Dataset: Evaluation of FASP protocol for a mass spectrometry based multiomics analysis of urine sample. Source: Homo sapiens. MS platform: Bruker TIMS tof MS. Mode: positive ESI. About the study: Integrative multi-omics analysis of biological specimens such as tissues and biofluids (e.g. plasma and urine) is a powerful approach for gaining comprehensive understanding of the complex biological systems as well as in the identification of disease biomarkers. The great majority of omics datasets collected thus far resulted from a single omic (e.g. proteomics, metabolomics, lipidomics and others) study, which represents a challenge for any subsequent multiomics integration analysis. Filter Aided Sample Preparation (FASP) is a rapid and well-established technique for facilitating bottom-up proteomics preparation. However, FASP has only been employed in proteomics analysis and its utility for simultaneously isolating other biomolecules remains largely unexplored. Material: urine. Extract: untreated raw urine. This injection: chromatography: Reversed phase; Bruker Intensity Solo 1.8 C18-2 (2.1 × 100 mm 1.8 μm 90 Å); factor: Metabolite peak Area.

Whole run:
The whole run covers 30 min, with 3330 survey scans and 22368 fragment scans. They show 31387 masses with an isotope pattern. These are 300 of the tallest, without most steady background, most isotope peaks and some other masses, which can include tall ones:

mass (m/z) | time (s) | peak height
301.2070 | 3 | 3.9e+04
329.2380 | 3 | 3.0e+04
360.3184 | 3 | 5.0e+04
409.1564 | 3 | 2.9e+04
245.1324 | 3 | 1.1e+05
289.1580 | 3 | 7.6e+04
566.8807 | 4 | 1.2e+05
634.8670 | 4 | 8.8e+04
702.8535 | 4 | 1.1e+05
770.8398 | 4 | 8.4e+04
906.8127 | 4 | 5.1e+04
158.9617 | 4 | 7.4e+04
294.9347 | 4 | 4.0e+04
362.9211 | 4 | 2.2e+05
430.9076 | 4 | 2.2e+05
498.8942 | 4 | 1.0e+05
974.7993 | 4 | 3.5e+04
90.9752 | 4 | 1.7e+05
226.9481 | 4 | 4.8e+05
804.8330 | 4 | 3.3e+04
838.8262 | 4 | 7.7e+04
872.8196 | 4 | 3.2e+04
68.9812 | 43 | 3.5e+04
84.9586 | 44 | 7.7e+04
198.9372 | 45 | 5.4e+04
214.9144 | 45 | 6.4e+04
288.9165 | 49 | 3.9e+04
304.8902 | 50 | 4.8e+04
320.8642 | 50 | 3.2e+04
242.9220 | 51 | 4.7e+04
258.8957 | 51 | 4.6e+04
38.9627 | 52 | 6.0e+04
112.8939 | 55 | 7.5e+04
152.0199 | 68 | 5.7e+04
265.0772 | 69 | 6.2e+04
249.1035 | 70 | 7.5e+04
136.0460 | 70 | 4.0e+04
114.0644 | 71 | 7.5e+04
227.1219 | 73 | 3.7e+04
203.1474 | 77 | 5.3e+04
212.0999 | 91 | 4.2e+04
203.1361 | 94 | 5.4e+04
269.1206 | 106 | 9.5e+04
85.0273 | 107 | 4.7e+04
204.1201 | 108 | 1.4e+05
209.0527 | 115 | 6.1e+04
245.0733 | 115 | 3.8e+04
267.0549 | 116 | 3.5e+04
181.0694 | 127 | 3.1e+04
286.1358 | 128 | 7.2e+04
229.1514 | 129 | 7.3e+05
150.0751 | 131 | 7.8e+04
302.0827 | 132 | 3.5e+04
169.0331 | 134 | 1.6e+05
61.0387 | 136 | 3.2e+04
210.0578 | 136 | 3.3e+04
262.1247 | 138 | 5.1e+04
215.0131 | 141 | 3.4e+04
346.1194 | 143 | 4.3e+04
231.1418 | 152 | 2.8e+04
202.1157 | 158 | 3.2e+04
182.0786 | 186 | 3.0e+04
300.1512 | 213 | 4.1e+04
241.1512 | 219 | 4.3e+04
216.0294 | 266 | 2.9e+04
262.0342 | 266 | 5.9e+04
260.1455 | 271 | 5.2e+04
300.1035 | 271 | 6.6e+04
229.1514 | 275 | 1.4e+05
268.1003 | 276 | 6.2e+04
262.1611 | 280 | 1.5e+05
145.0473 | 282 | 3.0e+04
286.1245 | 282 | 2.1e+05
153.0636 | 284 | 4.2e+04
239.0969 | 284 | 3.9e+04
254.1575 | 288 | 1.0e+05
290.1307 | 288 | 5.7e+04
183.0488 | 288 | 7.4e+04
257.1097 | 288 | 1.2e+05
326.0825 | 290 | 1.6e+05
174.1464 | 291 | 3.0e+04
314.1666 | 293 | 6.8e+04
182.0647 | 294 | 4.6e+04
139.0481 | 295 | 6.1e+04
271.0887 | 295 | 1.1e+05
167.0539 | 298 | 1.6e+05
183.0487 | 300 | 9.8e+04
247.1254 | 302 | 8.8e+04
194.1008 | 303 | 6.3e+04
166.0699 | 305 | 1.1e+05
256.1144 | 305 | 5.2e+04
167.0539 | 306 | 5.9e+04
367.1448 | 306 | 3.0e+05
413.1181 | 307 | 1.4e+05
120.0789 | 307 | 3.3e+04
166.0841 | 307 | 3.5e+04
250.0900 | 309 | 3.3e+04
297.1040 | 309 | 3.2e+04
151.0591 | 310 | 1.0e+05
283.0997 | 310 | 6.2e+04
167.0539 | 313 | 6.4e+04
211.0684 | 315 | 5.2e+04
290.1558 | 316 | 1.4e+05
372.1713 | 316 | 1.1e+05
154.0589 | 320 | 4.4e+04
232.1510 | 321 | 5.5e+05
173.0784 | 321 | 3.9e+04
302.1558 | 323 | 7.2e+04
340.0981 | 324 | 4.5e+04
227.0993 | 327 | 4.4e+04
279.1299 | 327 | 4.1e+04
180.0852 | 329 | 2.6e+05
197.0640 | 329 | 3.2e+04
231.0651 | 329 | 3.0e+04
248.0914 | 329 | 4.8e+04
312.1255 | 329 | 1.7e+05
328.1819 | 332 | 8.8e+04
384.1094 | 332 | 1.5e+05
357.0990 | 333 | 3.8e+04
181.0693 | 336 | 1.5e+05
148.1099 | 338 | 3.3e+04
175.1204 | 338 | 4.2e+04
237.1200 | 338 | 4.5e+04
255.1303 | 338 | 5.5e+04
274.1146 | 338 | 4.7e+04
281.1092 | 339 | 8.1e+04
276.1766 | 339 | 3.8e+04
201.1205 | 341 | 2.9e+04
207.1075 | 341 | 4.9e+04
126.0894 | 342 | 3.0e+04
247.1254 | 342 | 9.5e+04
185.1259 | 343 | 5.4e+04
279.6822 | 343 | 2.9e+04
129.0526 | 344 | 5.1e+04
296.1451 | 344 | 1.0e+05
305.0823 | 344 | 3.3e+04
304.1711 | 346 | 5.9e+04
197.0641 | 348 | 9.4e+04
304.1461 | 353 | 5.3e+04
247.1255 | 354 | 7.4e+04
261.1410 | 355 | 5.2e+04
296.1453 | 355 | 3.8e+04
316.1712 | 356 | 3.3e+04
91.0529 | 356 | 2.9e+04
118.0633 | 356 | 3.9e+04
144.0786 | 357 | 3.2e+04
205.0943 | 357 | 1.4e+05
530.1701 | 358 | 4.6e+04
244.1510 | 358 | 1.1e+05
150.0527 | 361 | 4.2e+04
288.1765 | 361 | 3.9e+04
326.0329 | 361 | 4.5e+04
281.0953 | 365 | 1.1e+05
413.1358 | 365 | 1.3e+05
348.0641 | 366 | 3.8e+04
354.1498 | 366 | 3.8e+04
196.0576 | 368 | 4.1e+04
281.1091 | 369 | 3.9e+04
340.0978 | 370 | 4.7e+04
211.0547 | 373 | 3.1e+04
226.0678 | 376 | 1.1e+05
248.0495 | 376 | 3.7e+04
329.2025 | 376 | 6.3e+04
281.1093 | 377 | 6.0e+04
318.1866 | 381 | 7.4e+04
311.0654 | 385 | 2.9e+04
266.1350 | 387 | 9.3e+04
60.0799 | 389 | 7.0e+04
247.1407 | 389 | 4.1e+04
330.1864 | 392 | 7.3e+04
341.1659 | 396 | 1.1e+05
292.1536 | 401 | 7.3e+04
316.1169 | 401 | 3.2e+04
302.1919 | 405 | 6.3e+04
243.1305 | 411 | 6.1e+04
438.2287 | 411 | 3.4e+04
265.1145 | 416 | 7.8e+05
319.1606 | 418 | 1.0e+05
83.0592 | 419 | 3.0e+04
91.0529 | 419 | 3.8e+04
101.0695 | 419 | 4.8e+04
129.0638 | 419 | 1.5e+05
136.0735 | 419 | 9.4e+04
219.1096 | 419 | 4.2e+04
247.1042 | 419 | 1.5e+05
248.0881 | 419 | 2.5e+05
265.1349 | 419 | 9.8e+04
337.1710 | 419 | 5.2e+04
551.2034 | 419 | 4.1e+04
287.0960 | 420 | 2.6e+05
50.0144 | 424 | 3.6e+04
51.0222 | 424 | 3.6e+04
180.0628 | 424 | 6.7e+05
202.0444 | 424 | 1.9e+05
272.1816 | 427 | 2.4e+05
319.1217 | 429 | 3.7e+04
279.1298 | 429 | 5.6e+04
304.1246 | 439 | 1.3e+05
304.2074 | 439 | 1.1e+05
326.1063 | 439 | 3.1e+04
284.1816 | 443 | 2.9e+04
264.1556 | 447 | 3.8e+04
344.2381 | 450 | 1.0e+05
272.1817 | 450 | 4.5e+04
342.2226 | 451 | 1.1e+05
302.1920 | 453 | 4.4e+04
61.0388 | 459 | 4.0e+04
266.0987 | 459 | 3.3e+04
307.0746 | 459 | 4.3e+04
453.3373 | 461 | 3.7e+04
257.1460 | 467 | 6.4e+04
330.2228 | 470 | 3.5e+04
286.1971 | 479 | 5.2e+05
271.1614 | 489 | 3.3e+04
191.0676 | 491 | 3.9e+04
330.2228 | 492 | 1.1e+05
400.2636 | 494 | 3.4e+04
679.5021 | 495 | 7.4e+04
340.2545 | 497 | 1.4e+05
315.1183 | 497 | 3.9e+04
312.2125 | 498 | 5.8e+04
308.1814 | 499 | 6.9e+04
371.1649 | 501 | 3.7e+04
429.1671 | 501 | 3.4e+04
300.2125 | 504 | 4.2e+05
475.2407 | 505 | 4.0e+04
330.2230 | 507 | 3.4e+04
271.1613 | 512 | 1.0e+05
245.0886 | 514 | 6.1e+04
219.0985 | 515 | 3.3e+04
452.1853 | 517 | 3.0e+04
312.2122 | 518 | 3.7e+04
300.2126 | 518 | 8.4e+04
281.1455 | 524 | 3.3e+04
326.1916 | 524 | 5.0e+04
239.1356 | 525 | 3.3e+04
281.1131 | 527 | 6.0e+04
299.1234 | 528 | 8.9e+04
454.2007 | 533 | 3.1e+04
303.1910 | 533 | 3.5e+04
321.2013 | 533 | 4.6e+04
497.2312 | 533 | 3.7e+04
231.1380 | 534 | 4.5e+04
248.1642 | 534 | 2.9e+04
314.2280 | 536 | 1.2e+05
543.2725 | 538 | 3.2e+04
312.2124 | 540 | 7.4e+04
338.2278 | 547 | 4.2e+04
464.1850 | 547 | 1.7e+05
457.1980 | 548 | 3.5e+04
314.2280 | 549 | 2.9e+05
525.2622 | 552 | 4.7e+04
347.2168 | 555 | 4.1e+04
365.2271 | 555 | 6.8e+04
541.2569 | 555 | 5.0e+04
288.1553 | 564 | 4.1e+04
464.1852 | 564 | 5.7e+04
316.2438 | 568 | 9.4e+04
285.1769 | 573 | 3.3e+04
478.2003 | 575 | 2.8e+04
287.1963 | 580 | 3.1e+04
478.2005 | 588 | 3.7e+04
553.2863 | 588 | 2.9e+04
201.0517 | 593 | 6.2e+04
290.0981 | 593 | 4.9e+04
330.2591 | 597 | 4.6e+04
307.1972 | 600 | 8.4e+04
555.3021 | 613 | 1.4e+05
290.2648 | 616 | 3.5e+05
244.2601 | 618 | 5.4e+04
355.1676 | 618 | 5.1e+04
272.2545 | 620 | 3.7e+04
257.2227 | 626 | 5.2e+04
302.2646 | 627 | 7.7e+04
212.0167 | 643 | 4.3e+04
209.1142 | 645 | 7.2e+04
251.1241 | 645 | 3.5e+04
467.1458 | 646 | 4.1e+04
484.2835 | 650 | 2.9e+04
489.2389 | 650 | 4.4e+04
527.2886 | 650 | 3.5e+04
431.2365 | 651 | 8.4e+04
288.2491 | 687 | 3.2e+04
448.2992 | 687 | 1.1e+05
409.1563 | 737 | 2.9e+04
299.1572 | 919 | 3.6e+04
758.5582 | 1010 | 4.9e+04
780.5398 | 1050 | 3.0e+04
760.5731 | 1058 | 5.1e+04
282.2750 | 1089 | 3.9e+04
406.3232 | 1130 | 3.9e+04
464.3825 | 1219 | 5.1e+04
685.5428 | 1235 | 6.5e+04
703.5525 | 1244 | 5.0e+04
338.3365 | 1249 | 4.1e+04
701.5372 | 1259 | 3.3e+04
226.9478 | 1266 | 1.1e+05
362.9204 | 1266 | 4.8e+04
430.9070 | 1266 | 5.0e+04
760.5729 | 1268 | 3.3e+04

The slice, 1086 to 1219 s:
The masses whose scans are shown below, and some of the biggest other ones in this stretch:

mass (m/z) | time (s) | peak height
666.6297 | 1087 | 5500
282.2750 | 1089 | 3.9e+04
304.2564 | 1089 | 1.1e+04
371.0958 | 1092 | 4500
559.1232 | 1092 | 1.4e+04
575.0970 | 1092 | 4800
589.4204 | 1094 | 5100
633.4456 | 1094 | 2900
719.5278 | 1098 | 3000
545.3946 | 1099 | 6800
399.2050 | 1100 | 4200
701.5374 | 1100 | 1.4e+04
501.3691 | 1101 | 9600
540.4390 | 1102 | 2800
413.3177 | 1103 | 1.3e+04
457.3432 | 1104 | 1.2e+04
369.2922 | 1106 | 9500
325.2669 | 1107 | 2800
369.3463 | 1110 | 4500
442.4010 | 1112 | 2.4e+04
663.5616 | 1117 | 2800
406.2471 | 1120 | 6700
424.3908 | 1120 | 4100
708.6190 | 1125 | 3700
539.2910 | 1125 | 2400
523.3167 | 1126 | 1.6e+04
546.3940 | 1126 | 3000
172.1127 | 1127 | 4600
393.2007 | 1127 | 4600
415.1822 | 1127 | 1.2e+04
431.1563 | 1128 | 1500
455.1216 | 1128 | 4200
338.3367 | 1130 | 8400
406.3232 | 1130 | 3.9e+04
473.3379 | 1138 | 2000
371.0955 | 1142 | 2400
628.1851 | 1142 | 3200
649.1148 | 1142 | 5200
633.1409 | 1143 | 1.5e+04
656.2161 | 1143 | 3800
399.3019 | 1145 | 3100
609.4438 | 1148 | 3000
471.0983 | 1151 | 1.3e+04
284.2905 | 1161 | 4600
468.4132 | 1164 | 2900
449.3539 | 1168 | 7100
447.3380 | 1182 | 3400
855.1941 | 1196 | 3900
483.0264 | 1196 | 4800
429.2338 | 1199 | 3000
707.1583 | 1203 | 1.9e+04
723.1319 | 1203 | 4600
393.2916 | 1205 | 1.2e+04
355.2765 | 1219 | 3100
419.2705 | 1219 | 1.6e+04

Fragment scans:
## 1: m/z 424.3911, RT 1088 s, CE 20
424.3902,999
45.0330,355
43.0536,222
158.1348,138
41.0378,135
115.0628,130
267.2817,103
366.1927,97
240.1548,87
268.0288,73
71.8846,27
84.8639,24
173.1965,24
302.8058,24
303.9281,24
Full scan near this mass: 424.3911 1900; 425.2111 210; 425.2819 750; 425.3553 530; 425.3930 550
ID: Small ions: 45.0330 C2H5O+, 43.0536 C3H7+, 41.0378 C3H5+.

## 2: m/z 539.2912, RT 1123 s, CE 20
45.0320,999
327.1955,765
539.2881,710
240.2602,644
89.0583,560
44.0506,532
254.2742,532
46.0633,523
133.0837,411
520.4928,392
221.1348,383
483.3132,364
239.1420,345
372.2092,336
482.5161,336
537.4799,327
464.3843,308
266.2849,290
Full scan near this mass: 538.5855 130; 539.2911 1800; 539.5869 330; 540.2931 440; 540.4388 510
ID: Small ions: 89.0583 C4H9O2+, 46.0633 C2H8N+, 45.0320 C2H5O+, 44.0506 C2H6N+. Commonly read as 89.0583 (polyethylene glycol unit), though other structures fit.

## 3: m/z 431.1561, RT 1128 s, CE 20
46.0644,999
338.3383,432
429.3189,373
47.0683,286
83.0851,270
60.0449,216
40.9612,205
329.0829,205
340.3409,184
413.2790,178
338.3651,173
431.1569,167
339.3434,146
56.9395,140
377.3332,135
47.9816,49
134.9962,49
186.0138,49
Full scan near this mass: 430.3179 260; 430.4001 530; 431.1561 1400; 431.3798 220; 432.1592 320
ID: Small ions: 83.0851 C6H11+, 60.0449 C2H6NO+, 46.0644 C2H8N+. The spectrum may be mixed.

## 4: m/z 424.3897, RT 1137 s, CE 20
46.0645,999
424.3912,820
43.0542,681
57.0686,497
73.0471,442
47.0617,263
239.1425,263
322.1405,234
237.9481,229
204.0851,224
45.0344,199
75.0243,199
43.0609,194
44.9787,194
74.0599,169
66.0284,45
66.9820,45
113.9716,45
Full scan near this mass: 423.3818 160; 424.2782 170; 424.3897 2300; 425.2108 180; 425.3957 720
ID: Small ions: 74.0599 C3H8NO+, 57.0686 C4H9+, 46.0645 C2H8N+, 45.0344 C2H5O+, 43.0542 C3H7+.

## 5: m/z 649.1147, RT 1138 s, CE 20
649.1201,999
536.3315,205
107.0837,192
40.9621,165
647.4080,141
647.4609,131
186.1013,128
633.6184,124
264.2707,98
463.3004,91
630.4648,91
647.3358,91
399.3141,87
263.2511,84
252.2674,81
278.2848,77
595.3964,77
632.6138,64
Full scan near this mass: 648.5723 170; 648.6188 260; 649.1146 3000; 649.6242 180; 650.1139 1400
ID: Best ion formula, uncertain: C27H30KO16+. This ion alone may not settle the call.

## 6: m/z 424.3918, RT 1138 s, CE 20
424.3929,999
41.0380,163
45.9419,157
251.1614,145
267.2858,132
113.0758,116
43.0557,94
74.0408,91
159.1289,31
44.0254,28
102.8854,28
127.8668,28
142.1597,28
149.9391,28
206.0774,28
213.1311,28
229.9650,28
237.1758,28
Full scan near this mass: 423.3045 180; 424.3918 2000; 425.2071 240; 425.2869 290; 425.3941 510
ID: Small ions: 142.1597 C9H20N+, 43.0557 C3H7+, 41.0380 C3H5+.

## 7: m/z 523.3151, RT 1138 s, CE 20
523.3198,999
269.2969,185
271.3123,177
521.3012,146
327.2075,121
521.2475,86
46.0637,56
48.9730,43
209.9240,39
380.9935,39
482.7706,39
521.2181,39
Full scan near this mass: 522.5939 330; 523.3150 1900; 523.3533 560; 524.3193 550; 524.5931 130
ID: Small ions: 46.0637 C2H8N+. Formula candidates: C28H47N2O5S+ 0.10.

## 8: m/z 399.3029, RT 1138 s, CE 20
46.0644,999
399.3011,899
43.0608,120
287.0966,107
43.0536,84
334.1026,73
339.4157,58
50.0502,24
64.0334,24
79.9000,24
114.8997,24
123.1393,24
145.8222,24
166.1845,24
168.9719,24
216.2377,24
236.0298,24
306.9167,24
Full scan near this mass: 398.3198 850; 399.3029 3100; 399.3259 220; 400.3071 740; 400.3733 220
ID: Small ions: 46.0644 C2H8N+, 43.0536 C3H7+.

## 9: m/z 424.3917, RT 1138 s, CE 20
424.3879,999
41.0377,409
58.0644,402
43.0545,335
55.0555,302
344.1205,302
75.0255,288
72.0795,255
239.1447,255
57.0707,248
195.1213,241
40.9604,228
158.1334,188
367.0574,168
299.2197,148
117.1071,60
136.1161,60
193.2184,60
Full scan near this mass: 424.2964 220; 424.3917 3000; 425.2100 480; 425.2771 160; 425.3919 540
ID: Small ions: 72.0795 C4H10N+, 58.0644 C3H8N+, 57.0707 C4H9+, 55.0555 C4H7+, 43.0545 C3H7+, 41.0377 C3H5+. Formula candidates: C30H50N+ 0.34.

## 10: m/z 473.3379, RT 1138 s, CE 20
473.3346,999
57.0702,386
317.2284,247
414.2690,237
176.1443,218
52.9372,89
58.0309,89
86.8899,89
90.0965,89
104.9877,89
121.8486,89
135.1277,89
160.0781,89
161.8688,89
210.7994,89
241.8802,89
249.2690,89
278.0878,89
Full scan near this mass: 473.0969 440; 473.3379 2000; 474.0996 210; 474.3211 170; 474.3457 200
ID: Precursor loses C3H9N to 414.2690. Small ions: 57.0702 C4H9+.

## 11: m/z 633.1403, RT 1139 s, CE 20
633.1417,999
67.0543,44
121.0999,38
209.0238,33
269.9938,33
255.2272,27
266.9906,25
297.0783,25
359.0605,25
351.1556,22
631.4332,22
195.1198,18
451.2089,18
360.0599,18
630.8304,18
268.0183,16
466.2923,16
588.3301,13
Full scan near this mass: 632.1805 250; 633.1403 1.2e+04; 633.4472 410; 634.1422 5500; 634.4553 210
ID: Comes out with scan 5, and the two masses fit one molecule, C27H30O16, as [M+K]+ there and [M+Na]+ here. That would make the ion C27H30NaO16+.
Assigned peaks: 633.1417 precursor; 195.1198 C8H19O5+; 67.0543 C5H7+

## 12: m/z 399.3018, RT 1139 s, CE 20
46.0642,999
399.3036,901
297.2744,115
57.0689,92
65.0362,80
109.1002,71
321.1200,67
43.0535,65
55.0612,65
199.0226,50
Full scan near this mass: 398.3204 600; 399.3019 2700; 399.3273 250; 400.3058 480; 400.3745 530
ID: Small ions: 57.0689 C4H9+, 46.0642 C2H8N+, 43.0535 C3H7+.

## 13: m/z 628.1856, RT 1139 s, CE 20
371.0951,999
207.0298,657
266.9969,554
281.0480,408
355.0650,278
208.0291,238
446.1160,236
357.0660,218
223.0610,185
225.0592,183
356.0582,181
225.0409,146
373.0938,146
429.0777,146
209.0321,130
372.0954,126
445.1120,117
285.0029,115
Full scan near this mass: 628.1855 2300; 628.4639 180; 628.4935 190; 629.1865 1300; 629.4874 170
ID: Appears at about the same time as scan 5, and together they fit one molecule, C27H30O16, as [M+K]+ there and [M+NH4]+ here. So this ion is probably C27H34NO16+.
Assigned peaks: 371.0951 C16H19O10+; 357.0660 C11H17O13+; 356.0582 C14H14NO10+; 355.0650 C15H15O10+; 281.0480 C9H13O10+; 266.9969 C7H7O11+; 225.0592 C7H13O8+

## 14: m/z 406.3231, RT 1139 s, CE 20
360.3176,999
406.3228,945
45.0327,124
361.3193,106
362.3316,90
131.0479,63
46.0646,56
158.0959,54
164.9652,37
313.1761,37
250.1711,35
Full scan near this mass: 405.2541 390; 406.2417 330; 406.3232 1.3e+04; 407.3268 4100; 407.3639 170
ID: Best ion formula, uncertain: C23H45NNaO3+. This ion alone may not settle the call.
Assigned peaks: 406.3228 precursor; 360.3176 C22H43NNaO+ (CH2O2 lost); 46.0646 C2H8N+; 45.0327 C2H5O+

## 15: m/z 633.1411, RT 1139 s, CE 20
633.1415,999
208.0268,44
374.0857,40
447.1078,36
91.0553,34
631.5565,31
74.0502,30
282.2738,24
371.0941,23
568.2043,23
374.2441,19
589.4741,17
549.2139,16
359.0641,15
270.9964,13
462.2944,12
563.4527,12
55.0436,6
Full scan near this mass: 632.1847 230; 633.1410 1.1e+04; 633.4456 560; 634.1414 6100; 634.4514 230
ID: Comes out with scan 5, and the two masses fit one molecule, C27H30O16, as [M+K]+ there and [M+Na]+ here. The ion is then C27H30NaO16+.

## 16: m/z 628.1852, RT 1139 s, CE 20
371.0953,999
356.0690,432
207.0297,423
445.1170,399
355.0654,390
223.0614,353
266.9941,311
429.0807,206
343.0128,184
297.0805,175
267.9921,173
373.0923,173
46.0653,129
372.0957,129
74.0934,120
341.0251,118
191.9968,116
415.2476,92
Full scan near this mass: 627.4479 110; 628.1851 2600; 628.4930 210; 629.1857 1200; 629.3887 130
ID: Comes out with scan 5, and together they fit one molecule, C27H30O16, as [M+K]+ there and [M+NH4]+ here. That would make the ion C27H34NO16+.
Assigned peaks: 445.1170 C15H25O15+; 429.0807 C14H21O15+; 371.0953 C16H19O10+; 356.0690 C7H18NO15+; 355.0654 C15H15O10+; 343.0128 C9H11O14+; 297.0805 C10H17O10+; 267.9921 C6H6NO11+; 207.0297 C10H7O5+

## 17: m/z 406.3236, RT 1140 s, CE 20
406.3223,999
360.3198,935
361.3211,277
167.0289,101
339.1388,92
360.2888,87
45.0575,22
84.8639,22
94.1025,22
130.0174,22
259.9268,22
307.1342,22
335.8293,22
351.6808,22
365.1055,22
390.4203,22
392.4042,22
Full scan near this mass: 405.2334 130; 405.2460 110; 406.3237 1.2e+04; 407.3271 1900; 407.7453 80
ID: Best ion formula, uncertain: C23H45NNaO3+. This ion alone may not settle the call.
Assigned peaks: 406.3223 precursor; 360.3198 C22H43NNaO+ (CH2O2 lost); 360.2888 C21H39NNaO2+ (C2H6O lost)

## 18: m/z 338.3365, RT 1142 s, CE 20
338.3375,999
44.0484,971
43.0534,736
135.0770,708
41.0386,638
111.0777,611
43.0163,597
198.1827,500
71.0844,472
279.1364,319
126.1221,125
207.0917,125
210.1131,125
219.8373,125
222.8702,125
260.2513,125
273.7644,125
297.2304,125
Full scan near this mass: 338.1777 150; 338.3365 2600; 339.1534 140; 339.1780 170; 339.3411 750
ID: The ion is C22H44NO+. This scan alone may not settle the call.
Assigned peaks: 338.3375 precursor; 198.1827 C12H24NO+; 71.0844 C5H11+; 44.0484 C2H6N+; 43.0534 C3H7+; 43.0163 C2H3O+; 41.0386 C3H5+

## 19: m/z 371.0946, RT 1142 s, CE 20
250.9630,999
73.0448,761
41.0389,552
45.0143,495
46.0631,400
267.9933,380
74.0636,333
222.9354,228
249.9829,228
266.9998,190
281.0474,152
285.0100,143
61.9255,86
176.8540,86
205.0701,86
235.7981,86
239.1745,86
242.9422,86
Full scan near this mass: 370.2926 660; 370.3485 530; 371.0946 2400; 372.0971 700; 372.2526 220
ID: Best ion formula, uncertain: C16H19O10+. Possibly formed in the source. Some main peaks are unassigned, so the spectrum may be mixed.

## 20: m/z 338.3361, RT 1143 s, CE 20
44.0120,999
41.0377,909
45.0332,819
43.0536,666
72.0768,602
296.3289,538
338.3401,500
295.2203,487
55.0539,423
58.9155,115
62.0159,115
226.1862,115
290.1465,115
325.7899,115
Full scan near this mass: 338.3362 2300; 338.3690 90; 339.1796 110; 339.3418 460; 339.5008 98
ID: Best ion formula, uncertain: C22H44NO+. This scan alone may not settle the call.
Assigned peaks: 338.3401 precursor; 296.3289 C20H42N+ (C2H2O lost); 55.0539 C4H7+; 45.0332 C2H5O+; 44.0120 CH2NO+; 43.0536 C3H7+; 41.0377 C3H5+

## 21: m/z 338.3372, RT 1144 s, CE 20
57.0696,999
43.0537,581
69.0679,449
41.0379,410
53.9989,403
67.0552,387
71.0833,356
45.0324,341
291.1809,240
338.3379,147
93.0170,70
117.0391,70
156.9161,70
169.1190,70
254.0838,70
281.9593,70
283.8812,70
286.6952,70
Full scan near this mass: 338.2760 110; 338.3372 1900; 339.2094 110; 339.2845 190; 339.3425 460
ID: The ion is C22H44NO+. This scan alone may not settle the call.
Assigned peaks: 338.3379 precursor; 71.0833 C5H11+; 69.0679 C5H9+; 67.0552 C5H7+; 57.0696 C4H9+; 45.0324 C2H5O+; 43.0537 C3H7+; 41.0379 C3H5+

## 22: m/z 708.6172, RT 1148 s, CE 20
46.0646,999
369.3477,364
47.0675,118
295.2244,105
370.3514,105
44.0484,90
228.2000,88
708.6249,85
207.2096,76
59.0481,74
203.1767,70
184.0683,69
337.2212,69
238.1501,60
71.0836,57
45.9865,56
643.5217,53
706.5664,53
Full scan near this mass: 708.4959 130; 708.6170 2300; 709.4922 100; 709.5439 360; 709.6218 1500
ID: Small ions: 71.0836 C5H11+, 59.0481 C3H7O+, 46.0646 C2H8N+, 44.0484 C2H6N+.

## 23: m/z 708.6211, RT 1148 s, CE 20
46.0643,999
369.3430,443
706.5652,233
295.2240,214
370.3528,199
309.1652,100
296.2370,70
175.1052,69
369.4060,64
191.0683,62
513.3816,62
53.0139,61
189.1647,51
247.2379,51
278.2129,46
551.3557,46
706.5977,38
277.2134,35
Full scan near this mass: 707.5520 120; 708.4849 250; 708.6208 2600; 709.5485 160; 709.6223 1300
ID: Small ions: 53.0139 C2HN2+, 46.0643 C2H8N+.

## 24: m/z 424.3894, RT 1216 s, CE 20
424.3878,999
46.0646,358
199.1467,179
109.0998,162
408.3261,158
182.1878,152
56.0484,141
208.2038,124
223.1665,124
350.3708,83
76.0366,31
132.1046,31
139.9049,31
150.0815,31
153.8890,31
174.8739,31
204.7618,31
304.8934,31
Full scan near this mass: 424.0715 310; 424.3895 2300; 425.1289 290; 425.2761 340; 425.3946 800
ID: Formula candidates: C30H50N+ 0.70. If right, neutral C30H49N, [M+H]+. Under C30H50N+: peaks explained: 208.2038 C14H26N+, 199.1467 C15H19+, 182.1878 C12H24N+, 109.0998 C8H13+, 56.0484 C3H6N+, 46.0646 C2H8N+.

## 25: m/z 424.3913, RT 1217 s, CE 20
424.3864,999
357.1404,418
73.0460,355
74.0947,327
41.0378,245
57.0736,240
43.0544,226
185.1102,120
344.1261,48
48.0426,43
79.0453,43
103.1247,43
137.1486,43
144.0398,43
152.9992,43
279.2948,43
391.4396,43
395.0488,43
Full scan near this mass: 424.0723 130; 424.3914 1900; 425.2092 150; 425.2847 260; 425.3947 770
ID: Small ions: 74.0947 C4H12N+, 43.0544 C3H7+, 41.0378 C3H5+.

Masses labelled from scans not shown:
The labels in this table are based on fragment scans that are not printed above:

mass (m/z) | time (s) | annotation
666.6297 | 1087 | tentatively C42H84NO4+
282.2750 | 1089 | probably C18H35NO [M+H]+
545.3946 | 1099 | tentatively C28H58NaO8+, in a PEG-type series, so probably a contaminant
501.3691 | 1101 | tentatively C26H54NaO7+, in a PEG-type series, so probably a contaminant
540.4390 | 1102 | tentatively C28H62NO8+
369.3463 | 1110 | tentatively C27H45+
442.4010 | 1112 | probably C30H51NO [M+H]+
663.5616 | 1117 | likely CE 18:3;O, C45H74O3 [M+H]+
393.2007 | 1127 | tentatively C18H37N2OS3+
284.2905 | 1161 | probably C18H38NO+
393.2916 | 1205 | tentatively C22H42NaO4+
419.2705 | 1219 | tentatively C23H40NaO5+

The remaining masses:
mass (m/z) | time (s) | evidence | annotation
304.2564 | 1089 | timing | probably [M+Na]+ of the molecule that gives 282.2750 (C18H35NO)
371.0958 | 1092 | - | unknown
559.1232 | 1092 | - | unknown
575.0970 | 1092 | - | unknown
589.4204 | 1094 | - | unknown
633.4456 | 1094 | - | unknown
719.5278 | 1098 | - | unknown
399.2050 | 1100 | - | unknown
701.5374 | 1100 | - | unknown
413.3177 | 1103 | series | likely an ethoxylated polymer, in a series with steps of C2H4O
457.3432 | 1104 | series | likely an ethoxylated polymer, in a series with steps of C2H4O
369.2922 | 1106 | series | likely an ethoxylated polymer, in a series with steps of C2H4O
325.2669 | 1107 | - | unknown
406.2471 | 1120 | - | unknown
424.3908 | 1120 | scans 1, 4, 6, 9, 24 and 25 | unknown
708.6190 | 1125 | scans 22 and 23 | unknown
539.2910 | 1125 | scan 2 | unknown
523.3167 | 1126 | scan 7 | unknown
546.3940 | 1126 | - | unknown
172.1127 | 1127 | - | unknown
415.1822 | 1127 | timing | probably [M+Na]+ of the molecule that gives 393.2007 (tentatively C18H36N2OS3)
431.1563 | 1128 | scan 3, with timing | probably [M+K]+ of the molecule that gives 393.2007 (tentatively C18H36N2OS3)
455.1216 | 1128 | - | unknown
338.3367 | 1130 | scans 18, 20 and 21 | probably C22H44NO+
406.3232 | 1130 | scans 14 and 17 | tentatively C23H45NNaO3+
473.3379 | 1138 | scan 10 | unknown
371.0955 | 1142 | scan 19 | tentatively C16H19O10+ (the spectrum may be mixed)
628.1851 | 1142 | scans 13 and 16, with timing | probably [M+NH4]+ of the molecule that gives 633.1409 (tentatively C27H30O16)
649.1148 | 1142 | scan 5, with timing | probably [M+K]+ of the molecule that gives 633.1409 (tentatively C27H30O16)
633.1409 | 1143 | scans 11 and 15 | tentatively C27H30NaO16+, which with 628.1851 and 649.1148 fits [M+Na]+ of C27H30O16
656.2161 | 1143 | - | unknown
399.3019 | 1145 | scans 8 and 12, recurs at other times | unknown (perhaps background, or a peak's tail)
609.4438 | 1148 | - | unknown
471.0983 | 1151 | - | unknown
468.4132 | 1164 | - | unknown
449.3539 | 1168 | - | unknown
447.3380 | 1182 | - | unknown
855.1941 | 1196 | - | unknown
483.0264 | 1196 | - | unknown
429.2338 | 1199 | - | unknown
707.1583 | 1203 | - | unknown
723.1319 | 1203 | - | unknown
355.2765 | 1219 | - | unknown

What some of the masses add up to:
- At 1089 s, 2 masses probably come from one molecule, C18H35NO: 282.2750 [M+H]+ and 304.2564 [M+Na]+.
- At 1127 s, 3 masses probably come from one molecule, C18H36N2OS3: 393.2007 [M+H]+, 415.1822 [M+Na]+ and 431.1563 [M+K]+.
- At 1143 s, 3 masses probably come from one molecule, C27H30O16: 633.1409 [M+Na]+, 628.1851 [M+NH4]+ and 649.1148 [M+K]+.